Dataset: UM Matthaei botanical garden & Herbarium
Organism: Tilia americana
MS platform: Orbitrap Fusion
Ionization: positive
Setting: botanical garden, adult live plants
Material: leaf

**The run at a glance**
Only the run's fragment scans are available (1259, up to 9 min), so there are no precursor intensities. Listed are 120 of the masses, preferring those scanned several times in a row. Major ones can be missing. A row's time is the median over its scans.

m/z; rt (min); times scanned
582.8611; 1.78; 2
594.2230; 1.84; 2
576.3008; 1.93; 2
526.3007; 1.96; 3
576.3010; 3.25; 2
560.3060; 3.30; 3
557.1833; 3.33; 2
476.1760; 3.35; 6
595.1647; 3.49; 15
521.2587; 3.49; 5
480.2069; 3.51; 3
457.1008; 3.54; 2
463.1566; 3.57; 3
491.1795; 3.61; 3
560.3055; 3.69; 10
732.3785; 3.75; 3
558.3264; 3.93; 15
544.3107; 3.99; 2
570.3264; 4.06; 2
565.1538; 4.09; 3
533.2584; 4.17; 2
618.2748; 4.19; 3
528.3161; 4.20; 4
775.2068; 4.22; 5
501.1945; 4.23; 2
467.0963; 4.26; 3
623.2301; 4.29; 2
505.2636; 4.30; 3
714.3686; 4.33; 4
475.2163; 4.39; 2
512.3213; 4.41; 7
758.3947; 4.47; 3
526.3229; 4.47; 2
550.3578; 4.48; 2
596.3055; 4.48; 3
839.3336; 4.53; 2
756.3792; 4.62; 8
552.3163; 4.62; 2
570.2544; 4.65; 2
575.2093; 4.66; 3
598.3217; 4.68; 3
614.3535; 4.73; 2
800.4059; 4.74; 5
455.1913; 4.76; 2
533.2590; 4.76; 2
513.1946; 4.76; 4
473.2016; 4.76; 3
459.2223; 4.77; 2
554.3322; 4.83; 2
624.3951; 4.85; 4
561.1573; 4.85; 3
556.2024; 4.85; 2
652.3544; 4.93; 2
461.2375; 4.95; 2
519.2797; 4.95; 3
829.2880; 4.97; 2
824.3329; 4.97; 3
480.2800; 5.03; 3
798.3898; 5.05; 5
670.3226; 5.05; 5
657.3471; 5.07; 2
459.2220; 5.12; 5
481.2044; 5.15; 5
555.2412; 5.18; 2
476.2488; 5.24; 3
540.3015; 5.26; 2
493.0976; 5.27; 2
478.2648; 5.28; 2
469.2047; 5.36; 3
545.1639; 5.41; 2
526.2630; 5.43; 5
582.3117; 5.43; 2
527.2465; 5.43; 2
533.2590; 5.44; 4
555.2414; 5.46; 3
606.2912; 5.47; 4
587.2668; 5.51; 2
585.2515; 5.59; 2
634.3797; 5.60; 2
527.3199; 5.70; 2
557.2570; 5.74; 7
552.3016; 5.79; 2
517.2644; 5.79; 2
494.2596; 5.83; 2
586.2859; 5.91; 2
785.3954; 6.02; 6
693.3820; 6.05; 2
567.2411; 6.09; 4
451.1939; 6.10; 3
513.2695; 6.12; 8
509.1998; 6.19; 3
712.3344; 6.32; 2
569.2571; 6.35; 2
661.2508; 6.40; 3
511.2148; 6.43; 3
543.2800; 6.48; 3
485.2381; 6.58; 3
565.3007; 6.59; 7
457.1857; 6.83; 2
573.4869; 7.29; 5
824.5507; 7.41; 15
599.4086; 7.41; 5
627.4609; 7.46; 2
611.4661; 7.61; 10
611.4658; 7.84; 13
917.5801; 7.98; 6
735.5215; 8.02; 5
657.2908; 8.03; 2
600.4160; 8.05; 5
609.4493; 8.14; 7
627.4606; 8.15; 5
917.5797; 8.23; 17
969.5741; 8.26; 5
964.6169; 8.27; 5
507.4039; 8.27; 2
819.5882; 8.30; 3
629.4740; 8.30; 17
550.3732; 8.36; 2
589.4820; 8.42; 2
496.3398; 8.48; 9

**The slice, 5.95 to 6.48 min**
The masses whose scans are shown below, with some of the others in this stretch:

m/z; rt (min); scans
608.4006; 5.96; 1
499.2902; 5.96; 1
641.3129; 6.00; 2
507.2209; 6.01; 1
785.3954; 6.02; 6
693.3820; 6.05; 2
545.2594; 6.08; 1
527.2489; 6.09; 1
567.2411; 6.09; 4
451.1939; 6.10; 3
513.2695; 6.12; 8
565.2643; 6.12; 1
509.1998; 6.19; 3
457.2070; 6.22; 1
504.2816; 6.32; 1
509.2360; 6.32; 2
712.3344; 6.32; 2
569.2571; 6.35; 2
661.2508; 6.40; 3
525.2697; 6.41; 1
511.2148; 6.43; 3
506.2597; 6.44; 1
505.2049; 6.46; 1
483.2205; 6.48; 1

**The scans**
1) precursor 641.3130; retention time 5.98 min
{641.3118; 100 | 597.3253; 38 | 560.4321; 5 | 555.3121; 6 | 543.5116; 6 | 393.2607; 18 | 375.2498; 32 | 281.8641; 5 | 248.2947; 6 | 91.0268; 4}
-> Ion C30H50NaO13+, likely [M+Na]+ of C30H50O13; structure open. Estimated probability 0.77.
Peaks: 375.2498 C21H36NaO4+; 393.2607 C21H38NaO5+; 555.3121 C27H48NaO10+; 597.3253 C29H50NaO11+; 641.3118 precursor

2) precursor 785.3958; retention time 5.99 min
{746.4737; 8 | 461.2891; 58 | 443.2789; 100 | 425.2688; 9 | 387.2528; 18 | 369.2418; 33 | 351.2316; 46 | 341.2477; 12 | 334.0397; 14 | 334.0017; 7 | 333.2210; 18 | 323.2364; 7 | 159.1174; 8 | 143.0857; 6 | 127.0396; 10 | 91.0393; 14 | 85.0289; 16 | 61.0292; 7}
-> Tentative composition C39H61O16+. Estimated probability 0.82. Likely class: Steroids and steroid derivatives.
Peaks: 61.0292 C2H5O2+; 85.0289 C4H5O2+; 91.0393 C3H7O3+; 127.0396 C6H7O3+; 143.0857 C11H11+; 159.1174 C12H15+; 323.2364 C23H31O+; 333.2210 C24H29O+; 341.2477 C23H33O2+; 351.2316 C24H31O2+; 369.2418 C24H33O3+; 387.2528 C24H35O4+; 425.2688 C27H37O4+; 443.2789 C27H39O5+; 461.2891 C27H41O6+

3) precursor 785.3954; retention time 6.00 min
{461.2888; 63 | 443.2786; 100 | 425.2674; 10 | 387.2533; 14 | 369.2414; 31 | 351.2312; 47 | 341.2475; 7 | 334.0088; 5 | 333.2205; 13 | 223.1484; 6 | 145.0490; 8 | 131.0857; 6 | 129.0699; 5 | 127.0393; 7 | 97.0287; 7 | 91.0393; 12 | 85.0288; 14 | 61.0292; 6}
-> Tentative composition C39H61O16+. Estimated probability 0.82. Likely class: Steroids and steroid derivatives.
Peaks: 61.0292 C2H5O2+; 85.0288 C4H5O2+; 91.0393 C3H7O3+; 97.0287 C5H5O2+; 127.0393 C6H7O3+; 129.0699 C10H9+; 131.0857 C10H11+; 145.0490 C6H9O4+; 223.1484 C17H19+; 333.2205 C24H29O+; 341.2475 C23H33O2+; 351.2312 C24H31O2+; 369.2414 C24H33O3+; 387.2533 C24H35O4+; 425.2674 C27H37O4+; 443.2786 C27H39O5+; 461.2888 C27H41O6+

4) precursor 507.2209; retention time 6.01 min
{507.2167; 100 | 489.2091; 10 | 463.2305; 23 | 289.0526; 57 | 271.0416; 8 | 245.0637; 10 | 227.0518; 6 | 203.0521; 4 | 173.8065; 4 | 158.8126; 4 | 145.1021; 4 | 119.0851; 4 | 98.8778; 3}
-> Losses from the precursor: H2O to 489.2091, CO2 to 463.2305. Ranked ion formulas (unconfirmed): C24H36NaO10+, score 0.67. Top candidate: [M+Na]+ of C24H36O10. Assuming C24H36NaO10+: fragment formulas: 489.2091 C24H34NaO9+, 463.2305 C23H36NaO8+, 289.0526 C9H14NaO9+, 271.0416 C9H12NaO8+, 245.0637 C8H14NaO7+, 227.0518 C8H12NaO6+, 203.0521 C6H12NaO6+, 145.1021 C11H13+, 119.0851 C9H11+. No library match.

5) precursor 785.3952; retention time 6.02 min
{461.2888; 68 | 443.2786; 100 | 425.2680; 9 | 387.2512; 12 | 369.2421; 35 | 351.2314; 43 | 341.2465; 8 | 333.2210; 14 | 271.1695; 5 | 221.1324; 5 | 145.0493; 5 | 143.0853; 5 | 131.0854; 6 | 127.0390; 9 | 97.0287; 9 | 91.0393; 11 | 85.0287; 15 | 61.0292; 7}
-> Tentative composition C39H61O16+. Estimated probability 0.82. Likely class: Steroids and steroid derivatives.
Peaks: 61.0292 C2H5O2+; 85.0287 C4H5O2+; 91.0393 C3H7O3+; 97.0287 C5H5O2+; 127.0390 C6H7O3+; 131.0854 C10H11+; 143.0853 C11H11+; 145.0493 C6H9O4+; 221.1324 C17H17+; 271.1695 C18H23O2+; 333.2210 C24H29O+; 341.2465 C23H33O2+; 351.2314 C24H31O2+; 369.2421 C24H33O3+; 387.2512 C24H35O4+; 425.2680 C27H37O4+; 443.2786 C27H39O5+; 461.2888 C27H41O6+

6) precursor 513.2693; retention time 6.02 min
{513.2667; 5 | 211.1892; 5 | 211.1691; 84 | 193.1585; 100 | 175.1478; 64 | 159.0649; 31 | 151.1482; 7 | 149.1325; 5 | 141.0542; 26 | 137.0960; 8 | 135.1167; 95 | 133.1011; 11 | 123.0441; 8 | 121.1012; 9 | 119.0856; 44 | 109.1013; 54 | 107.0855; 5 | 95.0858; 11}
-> Composition C26H41O10+; not identified further. A better scan would help confirm this. Estimated probability 0.92.
Peaks: 95.0858 C7H11+; 107.0855 C8H11+; 109.1013 C8H13+; 119.0856 C9H11+; 121.1012 C9H13+; 123.0441 C7H7O2+; 133.1011 C10H13+; 135.1167 C10H15+; 137.0960 C9H13O+; 141.0542 C7H9O3+; 149.1325 C11H17+; 151.1482 C11H19+; 159.0649 C7H11O4+; 175.1478 C13H19+; 193.1585 C13H21O+; 211.1691 C13H23O2+; 513.2667 precursor

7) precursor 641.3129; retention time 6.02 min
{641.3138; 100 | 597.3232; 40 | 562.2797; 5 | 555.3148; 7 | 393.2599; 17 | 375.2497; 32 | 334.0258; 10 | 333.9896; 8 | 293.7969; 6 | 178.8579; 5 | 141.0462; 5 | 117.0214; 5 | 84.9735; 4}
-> Ion C30H50NaO13+, likely [M+Na]+ of C30H50O13; structure open. Estimated probability 0.76.
Peaks: 375.2497 C21H36NaO4+; 393.2599 C21H38NaO5+; 555.3148 C27H48NaO10+; 597.3232 C29H50NaO11+; 641.3138 precursor

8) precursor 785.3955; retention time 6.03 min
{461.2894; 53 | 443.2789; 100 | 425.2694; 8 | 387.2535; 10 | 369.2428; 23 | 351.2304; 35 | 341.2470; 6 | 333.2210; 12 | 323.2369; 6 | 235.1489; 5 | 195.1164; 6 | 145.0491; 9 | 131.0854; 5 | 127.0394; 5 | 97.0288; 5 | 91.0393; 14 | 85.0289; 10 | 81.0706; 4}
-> Tentative composition C39H61O16+. Estimated probability 0.82. Likely class: Steroids and steroid derivatives.
Peaks: 81.0706 C6H9+; 85.0289 C4H5O2+; 91.0393 C3H7O3+; 97.0288 C5H5O2+; 127.0394 C6H7O3+; 131.0854 C10H11+; 145.0491 C6H9O4+; 195.1164 C15H15+; 235.1489 C18H19+; 323.2369 C23H31O+; 333.2210 C24H29O+; 341.2470 C23H33O2+; 351.2304 C24H31O2+; 369.2428 C24H33O3+; 387.2535 C24H35O4+; 425.2694 C27H37O4+; 443.2789 C27H39O5+; 461.2894 C27H41O6+

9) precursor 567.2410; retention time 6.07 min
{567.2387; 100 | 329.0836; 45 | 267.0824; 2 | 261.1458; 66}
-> Ion C26H40NaO12+, likely [M+Na]+ of C26H40O12; structure open. Estimated probability 1.00. Likely class: Saccharolipids.
Peaks: 261.1458 C14H22NaO3+; 329.0836 C12H18NaO9+; 567.2387 precursor

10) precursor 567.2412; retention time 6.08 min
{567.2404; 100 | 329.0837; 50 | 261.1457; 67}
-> Ion C26H40NaO12+, likely [M+Na]+ of C26H40O12; structure open. Estimated probability 1.00. Likely class: Saccharolipids.
Peaks: 261.1457 C14H22NaO3+; 329.0837 C12H18NaO9+; 567.2404 precursor

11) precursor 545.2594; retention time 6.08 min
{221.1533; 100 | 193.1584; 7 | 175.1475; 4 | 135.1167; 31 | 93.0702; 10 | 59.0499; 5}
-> Appears at about the same time as scan 9, and the two masses fit one molecule, C26H40O12, as [M+Na]+ there and [M+H]+ here. That would make the ion C26H41O12+.
Chance of each structure for C26H40O12 [M+H]+: Cc1c(C)c2c(c(C)c1OC1OC(COC3OC(CO)C(O)C(O)C3O)C(O)C(O)C1O)CCC(C)(C)O2: 0.20; Cc1c(C)c2c(c(C)c1OC1OC(CO)C(OC3OC(CO)C(O)C(O)C3O)C(O)C1O)CCC(C)(C)O2: 0.05; none of these: 0.75
Peaks: 59.0499 C3H7O+; 93.0702 C7H9+; 135.1167 C10H15+; 175.1475 C13H19+; 193.1584 C13H21O+; 221.1533 C14H21O2+

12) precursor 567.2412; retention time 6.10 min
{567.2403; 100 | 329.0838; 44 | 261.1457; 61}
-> Ion C26H40NaO12+, likely [M+Na]+ of C26H40O12; structure open. Estimated probability 1.00. Likely class: Saccharolipids.
Peaks: 261.1457 C14H22NaO3+; 329.0838 C12H18NaO9+; 567.2403 precursor

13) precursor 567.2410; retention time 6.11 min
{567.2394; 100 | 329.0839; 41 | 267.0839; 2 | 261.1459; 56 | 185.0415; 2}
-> Ion C26H40NaO12+, likely [M+Na]+ of C26H40O12; structure open. Estimated probability 1.00. Likely class: Saccharolipids.
Peaks: 261.1459 C14H22NaO3+; 329.0839 C12H18NaO9+; 567.2394 precursor

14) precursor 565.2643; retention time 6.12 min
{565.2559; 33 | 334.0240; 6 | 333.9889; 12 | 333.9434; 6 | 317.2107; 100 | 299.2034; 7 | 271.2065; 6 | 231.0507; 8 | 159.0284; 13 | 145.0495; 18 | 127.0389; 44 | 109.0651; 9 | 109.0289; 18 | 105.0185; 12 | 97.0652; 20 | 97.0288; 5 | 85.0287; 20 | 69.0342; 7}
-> Ion C29H41O11+, likely [M+H]+ of C29H40O11; structure open. Estimated probability 0.97. Likely class: Steroids and steroid derivatives.
Chance of each structure for C29H40O11 [M+H]+: CC12CCC(=O)C=C1CCC1C2CCC2(C)C(C(=O)OC3OC(COC(=O)CC(=O)O)C(O)C(O)C3O)CCC12 (in silico): 0.20; none of these: 0.80
Peaks: 69.0342 C4H5O+; 85.0287 C4H5O2+; 97.0288 C5H5O2+; 97.0652 C6H9O+; 105.0185 C3H5O4+; 109.0289 C6H5O2+; 109.0651 C7H9O+; 127.0389 C6H7O3+; 145.0495 C6H9O4+; 159.0284 C6H7O5+; 231.0507 C9H11O7+; 271.2065 C19H27O+; 317.2107 C20H29O3+

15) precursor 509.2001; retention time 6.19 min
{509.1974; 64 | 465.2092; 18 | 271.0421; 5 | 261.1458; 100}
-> Ion C23H34NaO11+, likely [M+Na]+ of C23H34O11; structure open. Estimated probability 0.97.
Peaks: 261.1458 C14H22NaO3+; 271.0421 C9H12NaO8+; 465.2092 C22H34NaO9+; 509.1974 precursor

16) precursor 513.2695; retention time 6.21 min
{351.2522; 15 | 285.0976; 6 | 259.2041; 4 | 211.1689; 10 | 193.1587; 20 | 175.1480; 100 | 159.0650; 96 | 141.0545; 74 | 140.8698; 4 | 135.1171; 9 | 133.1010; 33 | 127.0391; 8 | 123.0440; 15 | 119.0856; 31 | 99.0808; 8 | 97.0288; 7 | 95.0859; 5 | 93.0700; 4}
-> Composition C26H41O10+; not identified further. Estimated probability 0.94.
Peaks: 93.0700 C7H9+; 95.0859 C7H11+; 97.0288 C5H5O2+; 99.0808 C6H11O+; 119.0856 C9H11+; 123.0440 C7H7O2+; 127.0391 C6H7O3+; 133.1010 C10H13+; 135.1171 C10H15+; 141.0545 C7H9O3+; 159.0650 C7H11O4+; 175.1480 C13H19+; 193.1587 C13H21O+; 211.1689 C13H23O2+; 285.0976 C13H17O7+; 351.2522 C21H35O4+

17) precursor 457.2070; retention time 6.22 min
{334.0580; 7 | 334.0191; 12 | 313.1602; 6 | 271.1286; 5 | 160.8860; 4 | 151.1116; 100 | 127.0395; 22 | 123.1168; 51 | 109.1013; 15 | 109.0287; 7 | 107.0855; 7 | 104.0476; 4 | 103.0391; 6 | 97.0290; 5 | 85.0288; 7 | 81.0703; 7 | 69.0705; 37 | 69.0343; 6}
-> Tentative composition C22H33O10+. Estimated probability 0.88.
Chance of each structure for C22H34O11 [M+H-H2O]+: CC(C)=CCCC(C)=CC(=O)OC1OC(COC(=O)CC(C)(O)CC(=O)O)C(O)C(O)C1O (in silico): 0.12; none of these: 0.88
Peaks: 69.0343 C4H5O+; 69.0705 C5H9+; 81.0703 C6H9+; 85.0288 C4H5O2+; 97.0290 C5H5O2+; 103.0391 C4H7O3+; 107.0855 C8H11+; 109.0287 C6H5O2+; 109.1013 C8H13+; 123.1168 C9H15+; 127.0395 C6H7O3+; 151.1116 C10H15O+

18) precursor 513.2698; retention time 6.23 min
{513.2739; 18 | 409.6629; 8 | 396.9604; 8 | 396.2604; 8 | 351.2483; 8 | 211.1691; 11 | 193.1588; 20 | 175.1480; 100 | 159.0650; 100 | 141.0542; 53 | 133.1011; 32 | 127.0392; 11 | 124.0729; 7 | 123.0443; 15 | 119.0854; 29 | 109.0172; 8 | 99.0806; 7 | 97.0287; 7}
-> Composition C26H41O10+; not identified further. Estimated probability 0.94.
Peaks: 97.0287 C5H5O2+; 99.0806 C6H11O+; 119.0854 C9H11+; 123.0443 C7H7O2+; 127.0392 C6H7O3+; 133.1011 C10H13+; 141.0542 C7H9O3+; 159.0650 C7H11O4+; 175.1480 C13H19+; 193.1588 C13H21O+; 211.1691 C13H23O2+; 513.2739 precursor

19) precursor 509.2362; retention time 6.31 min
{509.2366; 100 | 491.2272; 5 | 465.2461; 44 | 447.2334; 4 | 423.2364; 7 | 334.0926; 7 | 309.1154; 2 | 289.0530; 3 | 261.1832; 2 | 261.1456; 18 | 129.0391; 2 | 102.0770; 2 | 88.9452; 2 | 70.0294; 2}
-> Tentative composition C24H38NaO10+. A better scan would help confirm this. Estimated probability 0.82.
Peaks: 261.1456 C14H22NaO3+; 261.1832 C15H26NaO2+; 289.0530 C9H14NaO9+; 423.2364 C21H36NaO7+; 447.2334 C23H36NaO7+; 465.2461 C23H38NaO8+; 491.2272 C24H36NaO9+; 509.2366 precursor

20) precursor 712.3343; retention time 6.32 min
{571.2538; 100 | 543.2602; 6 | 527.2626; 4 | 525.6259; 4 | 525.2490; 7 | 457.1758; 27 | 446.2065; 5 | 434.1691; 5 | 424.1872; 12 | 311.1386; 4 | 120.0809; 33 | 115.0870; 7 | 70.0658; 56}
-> Ion C39H46N5O8+, likely [M+H]+ of C39H45N5O8; structure open. Estimated probability 0.86. Likely class: Carboxylic acids and derivatives.
Peaks: 70.0658 C4H8N+; 115.0870 C5H11N2O+; 120.0809 C8H10N+; 311.1386 C18H19N2O3+; 424.1872 C23H26N3O5+; 446.2065 C26H28N3O4+; 457.1758 C27H25N2O5+; 543.2602 C31H35N4O5+; 571.2538 C32H35N4O6+

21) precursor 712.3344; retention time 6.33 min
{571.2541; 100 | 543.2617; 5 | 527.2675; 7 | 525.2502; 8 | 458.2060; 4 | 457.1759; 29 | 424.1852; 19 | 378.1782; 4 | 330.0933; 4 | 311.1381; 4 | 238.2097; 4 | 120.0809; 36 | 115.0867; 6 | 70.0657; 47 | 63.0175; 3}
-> Ion C39H46N5O8+, likely [M+H]+ of C39H45N5O8; structure open. Estimated probability 0.86. Likely class: Carboxylic acids and derivatives.
Peaks: 70.0657 C4H8N+; 115.0867 C5H11N2O+; 120.0809 C8H10N+; 424.1852 C23H26N3O5+; 457.1759 C27H25N2O5+; 458.2060 C27H28N3O4+; 571.2541 C32H35N4O6+

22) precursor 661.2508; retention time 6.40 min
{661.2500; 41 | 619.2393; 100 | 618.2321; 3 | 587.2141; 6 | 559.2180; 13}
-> Tentative composition C33H41O14+. A better scan would help confirm this. Estimated probability 0.57.
Peaks: 559.2180 C29H35O11+; 587.2141 C30H35O12+; 619.2393 C31H39O13+; 661.2500 precursor

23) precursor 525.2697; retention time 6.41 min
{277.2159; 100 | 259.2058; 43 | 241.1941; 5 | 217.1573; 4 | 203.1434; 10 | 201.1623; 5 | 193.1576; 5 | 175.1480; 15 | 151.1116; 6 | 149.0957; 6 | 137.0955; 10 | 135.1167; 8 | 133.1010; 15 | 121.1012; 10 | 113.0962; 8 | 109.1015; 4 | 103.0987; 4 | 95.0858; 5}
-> Composition C27H41O10+; not identified further. Another ion of the same compound would help confirm this. Estimated probability 0.95.
Peaks: 95.0858 C7H11+; 109.1015 C8H13+; 113.0962 C7H13O+; 121.1012 C9H13+; 133.1010 C10H13+; 135.1167 C10H15+; 137.0955 C9H13O+; 149.0957 C10H13O+; 151.1116 C10H15O+; 175.1480 C13H19+; 203.1434 C14H19O+; 241.1941 C18H25+; 259.2058 C18H27O+; 277.2159 C18H29O2+

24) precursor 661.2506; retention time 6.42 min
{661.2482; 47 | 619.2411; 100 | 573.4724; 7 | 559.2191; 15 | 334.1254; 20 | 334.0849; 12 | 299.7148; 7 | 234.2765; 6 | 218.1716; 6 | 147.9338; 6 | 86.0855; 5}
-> Ion C33H41O14+, likely [M+H]+ of C33H40O14; structure open. A better scan would help confirm this. Estimated probability 0.81.
Peaks: 334.0849 C20H14O5+•; 334.1254 C14H22O9+•; 559.2191 C29H35O11+; 619.2411 C31H39O13+; 661.2482 precursor

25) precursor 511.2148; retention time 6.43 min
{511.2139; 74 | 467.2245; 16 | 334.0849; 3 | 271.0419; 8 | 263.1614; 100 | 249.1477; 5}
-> Ion C23H36NaO11+, likely [M+Na]+ of C23H36O11; structure open. Estimated probability 0.97.
Peaks: 249.1477 C15H21O3+; 263.1614 C14H24NaO3+; 271.0419 C9H12NaO8+; 467.2245 C22H36NaO9+; 511.2139 precursor

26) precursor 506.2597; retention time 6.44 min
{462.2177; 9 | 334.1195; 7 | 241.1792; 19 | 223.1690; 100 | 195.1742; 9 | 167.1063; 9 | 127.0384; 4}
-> Comes out with scan 25, and together they fit one molecule, C23H36O11, as [M+Na]+ there and [M+NH4]+ here. So this ion is probably C23H40NO11+.
Peaks: 167.1063 C10H15O2+; 195.1742 C13H23O+; 223.1690 C14H23O2+; 241.1792 C14H25O3+

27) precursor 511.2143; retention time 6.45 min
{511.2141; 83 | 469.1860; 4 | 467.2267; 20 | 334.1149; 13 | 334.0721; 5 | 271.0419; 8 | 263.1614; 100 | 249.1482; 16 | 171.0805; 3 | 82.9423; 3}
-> Ion C23H36NaO11+, likely [M+Na]+ of C23H36O11; structure open. Estimated probability 0.96.
Peaks: 249.1482 C15H21O3+; 263.1614 C14H24NaO3+; 271.0419 C9H12NaO8+; 467.2267 C22H36NaO9+; 511.2141 precursor

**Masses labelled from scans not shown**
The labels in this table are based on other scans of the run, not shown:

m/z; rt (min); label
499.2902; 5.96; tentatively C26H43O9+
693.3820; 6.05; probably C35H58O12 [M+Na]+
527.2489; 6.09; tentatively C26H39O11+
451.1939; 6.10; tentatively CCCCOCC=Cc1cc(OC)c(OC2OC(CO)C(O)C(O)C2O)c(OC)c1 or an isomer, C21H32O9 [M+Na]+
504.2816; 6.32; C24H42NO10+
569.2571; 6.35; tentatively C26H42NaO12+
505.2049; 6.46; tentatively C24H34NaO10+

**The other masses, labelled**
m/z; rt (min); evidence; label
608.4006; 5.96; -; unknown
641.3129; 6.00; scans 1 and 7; probably C30H50O13 [M+Na]+
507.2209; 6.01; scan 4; unknown
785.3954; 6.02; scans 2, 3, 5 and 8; tentatively C39H61O16+
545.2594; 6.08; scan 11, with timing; probably [M+H]+ of the molecule that gives 567.2411 (C26H40O12)
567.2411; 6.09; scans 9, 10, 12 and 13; probably C26H40O12 [M+Na]+
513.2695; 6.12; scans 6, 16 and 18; probably C26H41O10+
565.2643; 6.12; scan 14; probably C29H40O11 [M+H]+
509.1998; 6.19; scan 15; probably C23H34O11 [M+Na]+
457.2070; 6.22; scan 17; tentatively C22H33O10+
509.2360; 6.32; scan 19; tentatively C24H38NaO10+
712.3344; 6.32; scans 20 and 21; probably C39H45N5O8 [M+H]+
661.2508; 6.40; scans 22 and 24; probably C33H40O14 [M+H]+
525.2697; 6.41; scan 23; probably C27H41O10+
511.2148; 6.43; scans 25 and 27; probably C23H36O11 [M+Na]+
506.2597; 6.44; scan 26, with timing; probably [M+NH4]+ of the molecule that gives 511.2148 (C23H36O11)
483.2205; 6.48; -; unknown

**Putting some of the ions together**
- At 6.09 min, 2 masses probably come from one molecule, C26H40O12: 567.2411 [M+Na]+ and 545.2594 [M+H]+.
- At 6.43 min, 2 masses probably come from one molecule, C23H36O11: 511.2148 [M+Na]+ and 506.2597 [M+NH4]+.